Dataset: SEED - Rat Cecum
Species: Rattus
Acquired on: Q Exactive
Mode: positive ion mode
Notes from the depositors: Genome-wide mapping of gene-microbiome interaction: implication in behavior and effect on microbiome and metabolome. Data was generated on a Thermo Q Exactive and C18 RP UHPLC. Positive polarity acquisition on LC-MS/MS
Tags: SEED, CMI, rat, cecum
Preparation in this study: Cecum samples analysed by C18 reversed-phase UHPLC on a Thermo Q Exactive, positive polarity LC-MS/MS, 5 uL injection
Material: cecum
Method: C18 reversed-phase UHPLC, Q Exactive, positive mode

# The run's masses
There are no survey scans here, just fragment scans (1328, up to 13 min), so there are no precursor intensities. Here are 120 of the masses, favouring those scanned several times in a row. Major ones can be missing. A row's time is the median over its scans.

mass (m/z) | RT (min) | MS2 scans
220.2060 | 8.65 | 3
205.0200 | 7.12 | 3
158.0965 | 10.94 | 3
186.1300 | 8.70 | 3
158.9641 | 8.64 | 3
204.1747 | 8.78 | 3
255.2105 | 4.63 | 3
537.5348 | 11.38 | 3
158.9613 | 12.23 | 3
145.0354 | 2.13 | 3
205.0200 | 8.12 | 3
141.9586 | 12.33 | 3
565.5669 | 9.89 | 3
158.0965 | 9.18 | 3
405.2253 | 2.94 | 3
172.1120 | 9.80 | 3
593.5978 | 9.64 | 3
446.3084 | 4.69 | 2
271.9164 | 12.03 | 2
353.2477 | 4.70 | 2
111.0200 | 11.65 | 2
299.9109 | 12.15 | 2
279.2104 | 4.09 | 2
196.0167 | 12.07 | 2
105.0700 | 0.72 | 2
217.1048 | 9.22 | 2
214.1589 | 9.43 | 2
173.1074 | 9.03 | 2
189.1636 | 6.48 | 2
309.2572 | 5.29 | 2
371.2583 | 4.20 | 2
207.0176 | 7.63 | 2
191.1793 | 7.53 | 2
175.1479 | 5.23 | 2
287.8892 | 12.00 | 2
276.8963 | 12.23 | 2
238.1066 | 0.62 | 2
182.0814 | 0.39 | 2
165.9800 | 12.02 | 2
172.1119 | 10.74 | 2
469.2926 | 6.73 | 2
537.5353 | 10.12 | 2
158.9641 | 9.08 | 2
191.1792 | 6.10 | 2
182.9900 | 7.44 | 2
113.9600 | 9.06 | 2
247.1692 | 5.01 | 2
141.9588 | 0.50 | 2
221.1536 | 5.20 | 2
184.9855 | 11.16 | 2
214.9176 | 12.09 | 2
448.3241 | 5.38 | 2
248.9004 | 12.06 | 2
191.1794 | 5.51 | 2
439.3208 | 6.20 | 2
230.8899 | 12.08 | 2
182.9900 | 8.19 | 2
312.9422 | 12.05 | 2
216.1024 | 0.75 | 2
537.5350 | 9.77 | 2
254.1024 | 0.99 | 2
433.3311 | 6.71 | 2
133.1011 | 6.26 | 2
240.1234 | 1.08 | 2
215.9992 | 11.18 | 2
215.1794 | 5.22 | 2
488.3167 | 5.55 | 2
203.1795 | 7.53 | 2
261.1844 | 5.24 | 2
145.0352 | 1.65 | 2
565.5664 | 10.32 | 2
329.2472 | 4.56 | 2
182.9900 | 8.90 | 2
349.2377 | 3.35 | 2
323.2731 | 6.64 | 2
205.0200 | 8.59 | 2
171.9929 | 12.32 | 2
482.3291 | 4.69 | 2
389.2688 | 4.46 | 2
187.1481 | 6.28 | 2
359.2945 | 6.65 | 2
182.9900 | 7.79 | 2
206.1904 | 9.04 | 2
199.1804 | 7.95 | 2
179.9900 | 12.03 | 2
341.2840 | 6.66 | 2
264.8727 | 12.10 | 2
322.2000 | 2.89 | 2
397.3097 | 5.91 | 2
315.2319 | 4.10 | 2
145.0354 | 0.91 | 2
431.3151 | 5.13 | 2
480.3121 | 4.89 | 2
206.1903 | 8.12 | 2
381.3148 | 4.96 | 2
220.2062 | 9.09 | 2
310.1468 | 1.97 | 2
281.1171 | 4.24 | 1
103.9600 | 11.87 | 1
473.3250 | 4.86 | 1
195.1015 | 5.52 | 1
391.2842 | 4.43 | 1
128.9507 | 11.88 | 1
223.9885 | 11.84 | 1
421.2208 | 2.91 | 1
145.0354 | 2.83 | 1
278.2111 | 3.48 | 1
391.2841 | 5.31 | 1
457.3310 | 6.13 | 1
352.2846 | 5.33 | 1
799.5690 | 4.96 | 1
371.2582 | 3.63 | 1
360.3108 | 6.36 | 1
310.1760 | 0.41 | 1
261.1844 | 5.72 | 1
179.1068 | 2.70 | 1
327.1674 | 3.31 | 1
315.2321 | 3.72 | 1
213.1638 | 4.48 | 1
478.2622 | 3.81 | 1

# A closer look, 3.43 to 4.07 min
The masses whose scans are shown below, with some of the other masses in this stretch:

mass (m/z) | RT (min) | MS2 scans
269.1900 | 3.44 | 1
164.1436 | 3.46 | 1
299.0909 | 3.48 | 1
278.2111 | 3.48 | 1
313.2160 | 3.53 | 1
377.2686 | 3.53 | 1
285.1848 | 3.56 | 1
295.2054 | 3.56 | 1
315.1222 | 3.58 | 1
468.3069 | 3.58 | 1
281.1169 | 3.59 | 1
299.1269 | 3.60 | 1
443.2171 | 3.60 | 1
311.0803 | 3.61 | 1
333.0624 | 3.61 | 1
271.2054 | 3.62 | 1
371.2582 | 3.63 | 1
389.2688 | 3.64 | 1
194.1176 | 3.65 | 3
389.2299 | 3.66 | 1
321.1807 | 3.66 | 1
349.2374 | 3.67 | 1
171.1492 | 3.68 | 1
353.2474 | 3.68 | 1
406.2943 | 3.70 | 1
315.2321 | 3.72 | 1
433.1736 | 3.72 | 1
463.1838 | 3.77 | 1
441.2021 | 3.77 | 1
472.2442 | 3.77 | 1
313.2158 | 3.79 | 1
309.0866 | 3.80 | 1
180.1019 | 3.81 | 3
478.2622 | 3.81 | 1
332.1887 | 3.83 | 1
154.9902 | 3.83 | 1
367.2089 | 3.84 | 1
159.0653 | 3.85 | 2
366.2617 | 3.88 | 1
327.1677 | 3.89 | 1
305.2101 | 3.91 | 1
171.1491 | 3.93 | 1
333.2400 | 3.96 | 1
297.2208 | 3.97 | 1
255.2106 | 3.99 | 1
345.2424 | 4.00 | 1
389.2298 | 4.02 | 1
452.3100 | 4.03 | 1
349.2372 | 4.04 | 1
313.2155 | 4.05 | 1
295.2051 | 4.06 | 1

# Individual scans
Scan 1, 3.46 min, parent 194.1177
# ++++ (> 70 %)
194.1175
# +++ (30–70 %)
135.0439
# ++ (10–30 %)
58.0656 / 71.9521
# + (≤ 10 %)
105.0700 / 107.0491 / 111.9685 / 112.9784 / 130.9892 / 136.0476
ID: Likely formula C11H16NO2 ([M]+, ion C11H16NO2+). Confidence 0.81.
Assigned peaks:
  58.0656 C3H8N+
  135.0439 C8H7O2+
  194.1175 C11H16NO2+ (precursor)
Chance of each structure for C11H16NO2 [M]+:
  48% (4-carboxyphenyl)methyl-trimethylazanium, C[N+](C)(C)Cc1ccc(C(=O)O)cc1
  3% (3-carboxyphenyl)methyl-trimethylazanium, C[N+](C)(C)Cc1cccc(C(=O)O)c1
  49% something else

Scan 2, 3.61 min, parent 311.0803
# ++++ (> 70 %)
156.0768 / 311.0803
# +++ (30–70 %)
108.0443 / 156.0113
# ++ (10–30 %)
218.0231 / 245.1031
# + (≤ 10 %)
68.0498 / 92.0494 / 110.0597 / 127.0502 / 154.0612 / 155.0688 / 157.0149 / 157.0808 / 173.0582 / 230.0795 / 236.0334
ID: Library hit: Sulfadimethoxine; C12H14N4O4S; [M+H]+; COc1cc(NS(=O)(=O)c2ccc(N)cc2)nc(OC)n1. Belongs to Benzene and substituted derivatives.
Assigned peaks:
  92.0494 C6H6N+ (*c1ccc(N)cc1)
  108.0443 C6H6NO+
  110.0597 C6H8NO+
  127.0502 C5H7N2O2+
  154.0612 C6H8N3O2+ (*Nc1cc(OC)nc(OC)n1)
  156.0113 C6H6NO2S+ (*S(=O)(=O)c1ccc(N)cc1)
  156.0768 C6H10N3O2+ (*Nc1cc(OC)nc(OC)n1)
  218.0231 C6H8N3O4S+ (*S(=O)(=O)Nc1cc(OC)nc(OC)n1)
  245.1031 C12H13N4O2+
  311.0803 C12H15N4O4S+ (precursor)

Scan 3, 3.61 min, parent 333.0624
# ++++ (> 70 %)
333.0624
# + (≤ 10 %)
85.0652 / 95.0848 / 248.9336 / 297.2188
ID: Appears at about the same time as scan 2, and the two masses fit one molecule, C12H14N4O4S, as [M+H]+ there and [M+Na]+ here. [M+Na]+ of C12H14N4O4S, probably Sulfadimethoxine, COc1cc(NS(=O)(=O)c2ccc(N)cc2)nc(OC)n1. Confidence 0.74. Likely class: Benzene and substituted derivatives. Another ion of the same compound would help confirm this.
Assigned peaks:
  85.0652 C5H9O+
  95.0848 C7H11+
  333.0624 C12H14N4NaO4S+ (precursor)

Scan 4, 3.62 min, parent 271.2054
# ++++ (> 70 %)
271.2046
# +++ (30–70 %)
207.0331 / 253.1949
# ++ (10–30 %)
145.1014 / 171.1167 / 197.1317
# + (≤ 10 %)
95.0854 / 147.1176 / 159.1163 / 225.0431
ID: Likely siloxane background ion. Confidence 0.95.

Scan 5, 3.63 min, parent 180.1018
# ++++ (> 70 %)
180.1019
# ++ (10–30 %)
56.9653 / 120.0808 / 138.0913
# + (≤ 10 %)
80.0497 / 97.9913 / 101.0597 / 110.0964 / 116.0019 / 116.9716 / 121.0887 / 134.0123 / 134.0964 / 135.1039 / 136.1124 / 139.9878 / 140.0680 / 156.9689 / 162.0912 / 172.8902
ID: The ion is C10H14NO2+. Confidence 0.99.
Assigned peaks:
  80.0497 C5H6N+
  101.0597 C5H9O2+
  110.0964 C7H12N+
  120.0808 C8H10N+
  121.0887 C8H11N+•
  134.0964 C9H12N+
  136.1124 C9H14N+
  138.0913 C8H12NO+
  162.0912 C10H12NO+
  180.1019 C10H14NO2+ (precursor)

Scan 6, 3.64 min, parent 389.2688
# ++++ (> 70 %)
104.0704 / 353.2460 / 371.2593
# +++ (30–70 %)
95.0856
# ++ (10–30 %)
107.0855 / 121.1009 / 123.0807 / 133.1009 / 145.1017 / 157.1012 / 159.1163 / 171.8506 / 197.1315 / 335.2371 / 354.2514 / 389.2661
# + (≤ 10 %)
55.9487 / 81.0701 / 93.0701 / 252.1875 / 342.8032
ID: The ion is C24H37O4+. Confidence 1.00. Likely class: Steroids and steroid derivatives.
Assigned peaks:
  81.0701 C6H9+
  93.0701 C7H9+
  95.0856 C7H11+
  107.0855 C8H11+
  121.1009 C9H13+
  123.0807 C8H11O+
  133.1009 C10H13+
  145.1017 C11H13+
  157.1012 C12H13+
  159.1163 C12H15+
  335.2371 C24H31O+
  371.2593 C24H35O3+
  389.2661 C24H37O4+ (precursor)
Chance of each structure:
  6% 9(11),(5beta)-Cholenic acid-3alpha-ol-12-one, CC(CCC(=O)O)C1CCC2C3CCC4CC(O)CCC4(C)C3=CC(=O)C12C as [M+H]+
  5% 3beta,7alpha,12alpha-Trihydroxychol-5-en-24-oic Acid, CC(CCC(=O)O)C1CCC2C3C(O)C=C4CC(O)CCC4(C)C3CC(O)C12C as [M+H-H2O]+
  89% something else

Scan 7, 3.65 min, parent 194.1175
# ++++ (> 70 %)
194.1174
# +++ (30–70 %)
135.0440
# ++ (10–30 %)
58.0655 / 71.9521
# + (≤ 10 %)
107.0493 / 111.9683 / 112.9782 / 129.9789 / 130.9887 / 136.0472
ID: Likely formula C11H16NO2 ([M]+, ion C11H16NO2+). Confidence 0.81.
Assigned peaks:
  58.0655 C3H8N+
  135.0440 C8H7O2+
  194.1174 C11H16NO2+ (precursor)
Chance of each structure for C11H16NO2 [M]+:
  48% (4-carboxyphenyl)methyl-trimethylazanium, C[N+](C)(C)Cc1ccc(C(=O)O)cc1
  3% (3-carboxyphenyl)methyl-trimethylazanium, C[N+](C)(C)Cc1cccc(C(=O)O)c1
  49% something else

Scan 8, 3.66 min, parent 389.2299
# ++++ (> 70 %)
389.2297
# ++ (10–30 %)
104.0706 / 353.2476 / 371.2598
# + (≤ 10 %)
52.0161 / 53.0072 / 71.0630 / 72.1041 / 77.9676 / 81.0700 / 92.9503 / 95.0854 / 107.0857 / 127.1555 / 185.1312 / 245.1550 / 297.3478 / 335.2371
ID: Best ion formula, uncertain: C21H34NaO5+. A better scan would help confirm this.

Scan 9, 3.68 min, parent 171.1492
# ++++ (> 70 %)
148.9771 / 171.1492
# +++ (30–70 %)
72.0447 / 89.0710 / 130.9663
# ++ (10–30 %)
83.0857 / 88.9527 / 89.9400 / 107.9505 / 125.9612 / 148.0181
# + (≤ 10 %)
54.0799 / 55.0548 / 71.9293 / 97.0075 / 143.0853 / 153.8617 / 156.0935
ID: Best ion formula, uncertain: C9H19N2O+.

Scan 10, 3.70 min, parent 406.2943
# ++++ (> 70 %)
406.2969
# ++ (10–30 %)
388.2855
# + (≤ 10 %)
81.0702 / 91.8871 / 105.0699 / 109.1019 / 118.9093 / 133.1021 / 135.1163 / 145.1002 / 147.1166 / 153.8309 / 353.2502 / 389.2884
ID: Likely formula C24H39NO4 ([M+H]+, ion C24H40NO4+). Confidence 0.84.
Assigned peaks:
  81.0702 C6H9+
  105.0699 C8H9+
  109.1019 C8H13+
  133.1021 C10H13+
  135.1163 C10H15+
  147.1166 C11H15+
  388.2855 C24H38NO3+
  406.2969 C24H40NO4+ (precursor)
Chance of each structure for C24H39NO4 [M+H]+:
  14% CC(CCC(=O)O)C1CCC2C3NC(=O)CC4CC(O)CCC4(C)C3CCC12C
  10% CC(CCC(=O)O)C1CCC2C3C(=NO)CC4CC(O)CCC4(C)C3CCC12C
  4% CC(CCC(=O)O)C1CCC2C3CCC4CC(O)CCC4(C)C3CC(=O)NC12C
  72% something else

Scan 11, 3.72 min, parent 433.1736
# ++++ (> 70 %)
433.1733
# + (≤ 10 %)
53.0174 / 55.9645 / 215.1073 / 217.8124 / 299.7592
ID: Best ion formula, uncertain: C23H26N2NaO5+. A better scan would help confirm this.

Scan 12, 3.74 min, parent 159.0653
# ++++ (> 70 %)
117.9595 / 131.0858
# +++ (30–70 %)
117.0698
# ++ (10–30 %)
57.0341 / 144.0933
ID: Likely inorganic or metal-containing ion. A better scan would help confirm this. Confidence 0.78.

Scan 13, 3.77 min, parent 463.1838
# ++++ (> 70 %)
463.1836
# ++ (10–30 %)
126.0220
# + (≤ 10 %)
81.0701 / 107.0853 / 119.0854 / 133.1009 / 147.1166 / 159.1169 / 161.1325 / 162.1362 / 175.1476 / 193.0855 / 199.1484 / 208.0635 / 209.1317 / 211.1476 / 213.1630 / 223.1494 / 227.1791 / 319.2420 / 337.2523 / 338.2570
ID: Tentatively Diferuloyl putrescine, COc1cc(C=CC(=O)NCCCCNC(=O)C=Cc2ccc(O)c(OC)c2)ccc1O (C24H28N2O6, [M+Na]+). Confidence 0.50. Likely class: Cinnamic acids and derivatives. Another ion of the same compound would help confirm this.
Assigned peaks:
  81.0701 C6H9+
  107.0853 C8H11+
  119.0854 C9H11+
  133.1009 C10H13+
  147.1166 C11H15+
  159.1169 C12H15+
  161.1325 C12H17+
  175.1476 C13H19+
  193.0855 C11H13O3+
  199.1484 C15H19+
  208.0635 C13H8N2O+•
  209.1317 C16H17+
  211.1476 C16H19+
  213.1630 C16H21+
  227.1791 C17H23+
  463.1836 C24H28N2NaO6+ (precursor)

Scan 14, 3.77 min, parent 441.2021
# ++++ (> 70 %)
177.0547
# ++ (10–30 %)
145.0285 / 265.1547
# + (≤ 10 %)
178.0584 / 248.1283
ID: Comes out with scan 13, and the two masses fit one molecule, C24H28N2O6, as [M+Na]+ there and [M+H]+ here. Level 2: Diferuloyl putrescine | C24H28N2O6 | [M+H]+ | COc1cc(C=CC(=O)NCCCCNC(=O)C=Cc2ccc(O)c(OC)c2)ccc1O Isomers are not excluded. Belongs to Benzenoids / Phenols.
Assigned peaks:
  145.0285 C9H5O2+
  177.0547 C10H9O3+ feruloyl acylium
  248.1283 C14H18NO3+ (*CCCCNC(=O)C=Cc1ccc(O)c(OC)c1)
  265.1547 C14H21N2O3+ (*NCCCCNC(=O)C=Cc1ccc(O)c(OC)c1)

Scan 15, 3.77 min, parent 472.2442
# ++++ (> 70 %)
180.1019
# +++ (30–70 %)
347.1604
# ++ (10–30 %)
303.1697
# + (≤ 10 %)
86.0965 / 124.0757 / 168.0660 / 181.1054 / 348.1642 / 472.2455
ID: Ranked ion formulas (unconfirmed): C25H34N3O6+ 0.56. The first would be C25H33N3O6 as [M+H]+. Assuming C25H34N3O6+: fragments: 347.1604 C18H23N2O5+, 303.1697 C17H23N2O3+, 180.1019 C10H14NO2+, 168.0660 C8H10NO3+, 124.0757 C7H10NO+. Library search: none.

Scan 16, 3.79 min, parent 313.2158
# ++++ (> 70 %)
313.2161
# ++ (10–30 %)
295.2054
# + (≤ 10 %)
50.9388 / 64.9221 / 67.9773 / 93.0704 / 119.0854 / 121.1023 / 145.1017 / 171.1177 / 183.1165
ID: Likely formula C21H28O2 ([M+H]+, ion C21H29O2+). Confidence 0.70. Likely class: Steroids and steroid derivatives.
Assigned peaks:
  93.0704 C7H9+
  119.0854 C9H11+
  145.1017 C11H13+
  171.1177 C13H15+
  183.1165 C14H15+
  295.2054 C21H27O+
  313.2161 C21H29O2+ (precursor)
Chance of each structure for C21H28O2 [M+H]+:
  48% dydrogesterone, CC(=O)C1CCC2C3C=CC4=CC(=O)CCC4(C)C3CCC12C
  5% CC(=O)C1CCC2C3C=CC4=CCC(=O)CC4(C)C3CCC12C
  47% something else

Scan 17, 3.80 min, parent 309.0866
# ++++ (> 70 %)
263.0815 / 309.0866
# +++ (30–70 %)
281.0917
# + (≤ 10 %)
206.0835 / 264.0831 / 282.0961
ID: [M+H]+ of C17H12N2O4, probably Flazin, O=C(O)c1cc2c([nH]c3ccccc32)c(-c2ccc(CO)o2)n1. Confidence 0.75.
Assigned peaks:
  263.0815 C16H11N2O2+
  281.0917 C16H13N2O3+
  309.0866 C17H13N2O4+ (precursor)
Chance of each structure for C17H12N2O4 [M+H]+:
  75% Flazin, O=C(O)c1cc2c([nH]c3ccccc32)c(-c2ccc(CO)o2)n1
  25% something else

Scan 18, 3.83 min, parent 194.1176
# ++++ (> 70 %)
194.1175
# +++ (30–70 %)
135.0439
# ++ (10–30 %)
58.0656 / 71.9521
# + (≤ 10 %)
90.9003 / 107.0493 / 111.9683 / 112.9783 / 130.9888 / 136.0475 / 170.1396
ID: Likely formula C11H16NO2 ([M]+, ion C11H16NO2+). Confidence 0.81.
Assigned peaks:
  58.0656 C3H8N+
  135.0439 C8H7O2+
  194.1175 C11H16NO2+ (precursor)
Chance of each structure for C11H16NO2 [M]+:
  48% (4-carboxyphenyl)methyl-trimethylazanium, C[N+](C)(C)Cc1ccc(C(=O)O)cc1
  3% (3-carboxyphenyl)methyl-trimethylazanium, C[N+](C)(C)Cc1cccc(C(=O)O)c1
  49% something else

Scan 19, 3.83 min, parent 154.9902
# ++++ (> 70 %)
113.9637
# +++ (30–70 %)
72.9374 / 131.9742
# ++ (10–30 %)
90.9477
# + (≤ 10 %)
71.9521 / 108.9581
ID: Likely inorganic or metal-containing ion. Confidence 0.80.

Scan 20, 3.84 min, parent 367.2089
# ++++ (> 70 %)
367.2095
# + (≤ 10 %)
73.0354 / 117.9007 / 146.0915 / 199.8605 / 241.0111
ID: Best ion formula, uncertain: C18H32NaO6+. A better scan would help confirm this.

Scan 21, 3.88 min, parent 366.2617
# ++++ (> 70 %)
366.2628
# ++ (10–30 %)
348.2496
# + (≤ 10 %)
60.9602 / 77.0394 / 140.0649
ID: Best ion formula, uncertain: C19H37NNaO4+. A better scan would help confirm this.

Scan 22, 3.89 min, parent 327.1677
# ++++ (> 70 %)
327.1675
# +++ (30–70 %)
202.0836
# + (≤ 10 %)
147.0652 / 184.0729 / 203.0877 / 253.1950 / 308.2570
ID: Likely formula C17H24N2O3 ([M+Na]+, ion C17H24N2NaO3+). A better scan would help confirm this. Confidence 0.75.
Assigned peaks:
  202.0836 C10H13NNaO2+
  327.1675 C17H24N2NaO3+ (precursor)

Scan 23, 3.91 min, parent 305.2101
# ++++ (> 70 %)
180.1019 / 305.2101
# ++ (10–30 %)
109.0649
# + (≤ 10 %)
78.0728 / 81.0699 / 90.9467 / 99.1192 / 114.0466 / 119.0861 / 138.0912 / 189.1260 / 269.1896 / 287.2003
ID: The ion is C19H29O3+. A better scan would help confirm this.

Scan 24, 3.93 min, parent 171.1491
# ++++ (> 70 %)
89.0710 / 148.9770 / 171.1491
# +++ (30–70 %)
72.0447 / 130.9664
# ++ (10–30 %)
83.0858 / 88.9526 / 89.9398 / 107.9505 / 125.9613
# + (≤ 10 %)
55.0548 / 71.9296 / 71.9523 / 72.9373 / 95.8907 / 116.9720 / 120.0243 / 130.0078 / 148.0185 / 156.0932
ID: Best ion formula, uncertain: C9H19N2O+.

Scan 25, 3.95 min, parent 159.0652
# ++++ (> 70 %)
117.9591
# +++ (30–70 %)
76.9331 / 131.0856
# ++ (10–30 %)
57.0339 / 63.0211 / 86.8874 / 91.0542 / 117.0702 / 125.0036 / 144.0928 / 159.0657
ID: Best ion formula, uncertain: C7H11O4+. A better scan would help confirm this.

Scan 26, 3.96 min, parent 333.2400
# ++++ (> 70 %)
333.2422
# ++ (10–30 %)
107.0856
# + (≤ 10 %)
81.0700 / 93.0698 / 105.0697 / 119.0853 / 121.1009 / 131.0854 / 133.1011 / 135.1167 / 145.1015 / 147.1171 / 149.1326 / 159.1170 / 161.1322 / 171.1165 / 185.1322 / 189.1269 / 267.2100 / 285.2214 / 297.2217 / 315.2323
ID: Small ions: 149.1326 C11H17+, 135.1167 C10H15+, 133.1011 C10H13+, 131.0854 C10H11+, 121.1009 C9H13+, 119.0853 C9H11+, 107.0856 C8H11+, 105.0697 C8H9+, 93.0698 C7H9+, 81.0700 C6H9+. Ranked ion formulas (unconfirmed): C19H34NaO3+ 0.11. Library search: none.

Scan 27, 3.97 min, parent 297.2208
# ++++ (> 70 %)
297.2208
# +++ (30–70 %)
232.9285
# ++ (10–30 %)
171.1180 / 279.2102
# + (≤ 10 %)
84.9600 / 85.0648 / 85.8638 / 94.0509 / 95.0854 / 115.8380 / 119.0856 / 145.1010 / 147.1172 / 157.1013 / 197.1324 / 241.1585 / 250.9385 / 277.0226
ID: The ion is C21H29O+. A better scan would help confirm this.

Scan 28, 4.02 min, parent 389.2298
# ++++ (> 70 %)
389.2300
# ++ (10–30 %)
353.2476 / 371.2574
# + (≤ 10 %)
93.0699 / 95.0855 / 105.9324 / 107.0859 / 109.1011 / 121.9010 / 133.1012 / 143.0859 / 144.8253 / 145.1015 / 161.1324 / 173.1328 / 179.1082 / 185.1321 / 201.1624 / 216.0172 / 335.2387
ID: Best ion formula, uncertain: C21H34NaO5+. A better scan would help confirm this.

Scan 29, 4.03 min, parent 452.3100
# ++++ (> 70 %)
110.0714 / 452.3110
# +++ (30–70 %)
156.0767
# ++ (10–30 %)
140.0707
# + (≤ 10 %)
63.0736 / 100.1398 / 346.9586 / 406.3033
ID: Likely formula C24H41N3O5 ([M+H]+, ion C24H42N3O5+). Confidence 0.74.
Assigned peaks:
  110.0714 C5H8N3+
  140.0707 C7H10NO2+
  156.0767 C6H10N3O2+
  452.3110 C24H42N3O5+ (precursor)
Chance of each structure for C24H41N3O5 [M+H]+:
  22% O=C(O)CCCCCCCCCCCCCCCCC(=O)NC(Cc1cnc[nH]1)C(=O)O (in silico)
  78% something else

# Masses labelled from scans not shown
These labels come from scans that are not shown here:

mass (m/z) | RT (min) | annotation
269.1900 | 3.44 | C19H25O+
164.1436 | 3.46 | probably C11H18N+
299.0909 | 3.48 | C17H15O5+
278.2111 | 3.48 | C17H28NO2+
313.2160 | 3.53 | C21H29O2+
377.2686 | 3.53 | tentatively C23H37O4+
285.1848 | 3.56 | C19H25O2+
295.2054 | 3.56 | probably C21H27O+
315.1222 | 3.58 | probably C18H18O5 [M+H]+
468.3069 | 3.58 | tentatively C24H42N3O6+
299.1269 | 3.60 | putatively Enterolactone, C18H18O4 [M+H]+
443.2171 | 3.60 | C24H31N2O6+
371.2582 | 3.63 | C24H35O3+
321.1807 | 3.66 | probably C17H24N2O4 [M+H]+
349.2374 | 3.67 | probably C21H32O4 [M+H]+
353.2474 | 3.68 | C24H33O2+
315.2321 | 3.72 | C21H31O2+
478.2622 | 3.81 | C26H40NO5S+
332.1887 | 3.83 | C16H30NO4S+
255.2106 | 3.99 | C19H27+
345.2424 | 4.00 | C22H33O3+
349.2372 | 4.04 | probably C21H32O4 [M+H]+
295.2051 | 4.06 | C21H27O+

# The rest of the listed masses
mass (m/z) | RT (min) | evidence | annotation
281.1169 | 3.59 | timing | probably [M+H-H2O]+ of the molecule that gives 299.1269 (putatively Enterolactone)
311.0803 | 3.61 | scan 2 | putatively Sulfadimethoxine, C12H14N4O4S [M+H]+, often an added standard
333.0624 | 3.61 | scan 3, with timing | probably [M+Na]+ of the molecule that gives 311.0803 (putatively Sulfadimethoxine), often an added standard
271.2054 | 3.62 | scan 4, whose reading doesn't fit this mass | not assigned
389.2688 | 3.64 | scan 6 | C24H37O4+
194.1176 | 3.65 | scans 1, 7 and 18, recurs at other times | probably C11H16NO2 [M]+ (perhaps background, or a peak's tail)
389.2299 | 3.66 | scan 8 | tentatively C21H34NaO5+
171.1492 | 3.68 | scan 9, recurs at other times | tentatively C9H19N2O+ (perhaps background, or a peak's tail)
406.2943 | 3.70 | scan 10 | probably C24H39NO4 [M+H]+
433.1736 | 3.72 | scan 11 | tentatively C23H26N2NaO5+
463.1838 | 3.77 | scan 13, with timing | probably [M+Na]+ of the molecule that gives 441.2021 (putatively Diferuloyl putrescine)
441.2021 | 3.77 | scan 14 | putatively Diferuloyl putrescine, C24H28N2O6 [M+H]+
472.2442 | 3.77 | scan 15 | not assigned
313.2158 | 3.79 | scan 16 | probably C21H28O2 [M+H]+
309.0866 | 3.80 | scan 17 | likely Flazin, C17H12N2O4 [M+H]+
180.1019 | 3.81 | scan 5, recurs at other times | C10H14NO2+ (perhaps background, or a peak's tail)
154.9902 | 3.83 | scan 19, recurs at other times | probably an inorganic or metal-containing ion (perhaps background, or a peak's tail)
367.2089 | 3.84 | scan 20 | tentatively C18H32NaO6+
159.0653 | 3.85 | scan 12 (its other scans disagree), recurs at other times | probably an inorganic or metal-containing ion (perhaps background, or a peak's tail)
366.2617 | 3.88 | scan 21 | tentatively C19H37NNaO4+
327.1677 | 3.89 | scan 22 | probably C17H24N2O3 [M+Na]+
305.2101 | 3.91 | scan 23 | probably C19H29O3+
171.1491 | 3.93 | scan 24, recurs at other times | tentatively C9H19N2O+ (perhaps background, or a peak's tail)
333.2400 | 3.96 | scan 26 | not assigned
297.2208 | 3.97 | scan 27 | probably C21H29O+
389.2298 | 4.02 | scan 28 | tentatively C21H34NaO5+
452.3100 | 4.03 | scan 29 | probably C24H41N3O5 [M+H]+
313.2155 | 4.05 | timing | probably [M+H-2H2O]+ of the molecule that gives 349.2372 (C21H32O4)

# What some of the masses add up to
- At 3.60 min, 2 masses probably come from one molecule, putatively Enterolactone (C18H18O4): 299.1269 [M+H]+ and 281.1169 [M+H-H2O]+.
- At 3.61 min, 2 masses probably come from one molecule, putatively Sulfadimethoxine (C12H14N4O4S), often an added standard: 311.0803 [M+H]+ and 333.0624 [M+Na]+.
- At 3.77 min, 2 masses probably come from one molecule, putatively Diferuloyl putrescine (C24H28N2O6): 441.2021 [M+H]+ and 463.1838 [M+Na]+.
- At 4.04 min, 2 masses probably come from one molecule, C21H32O4: 349.2372 [M+H]+ and 313.2155 [M+H-2H2O]+.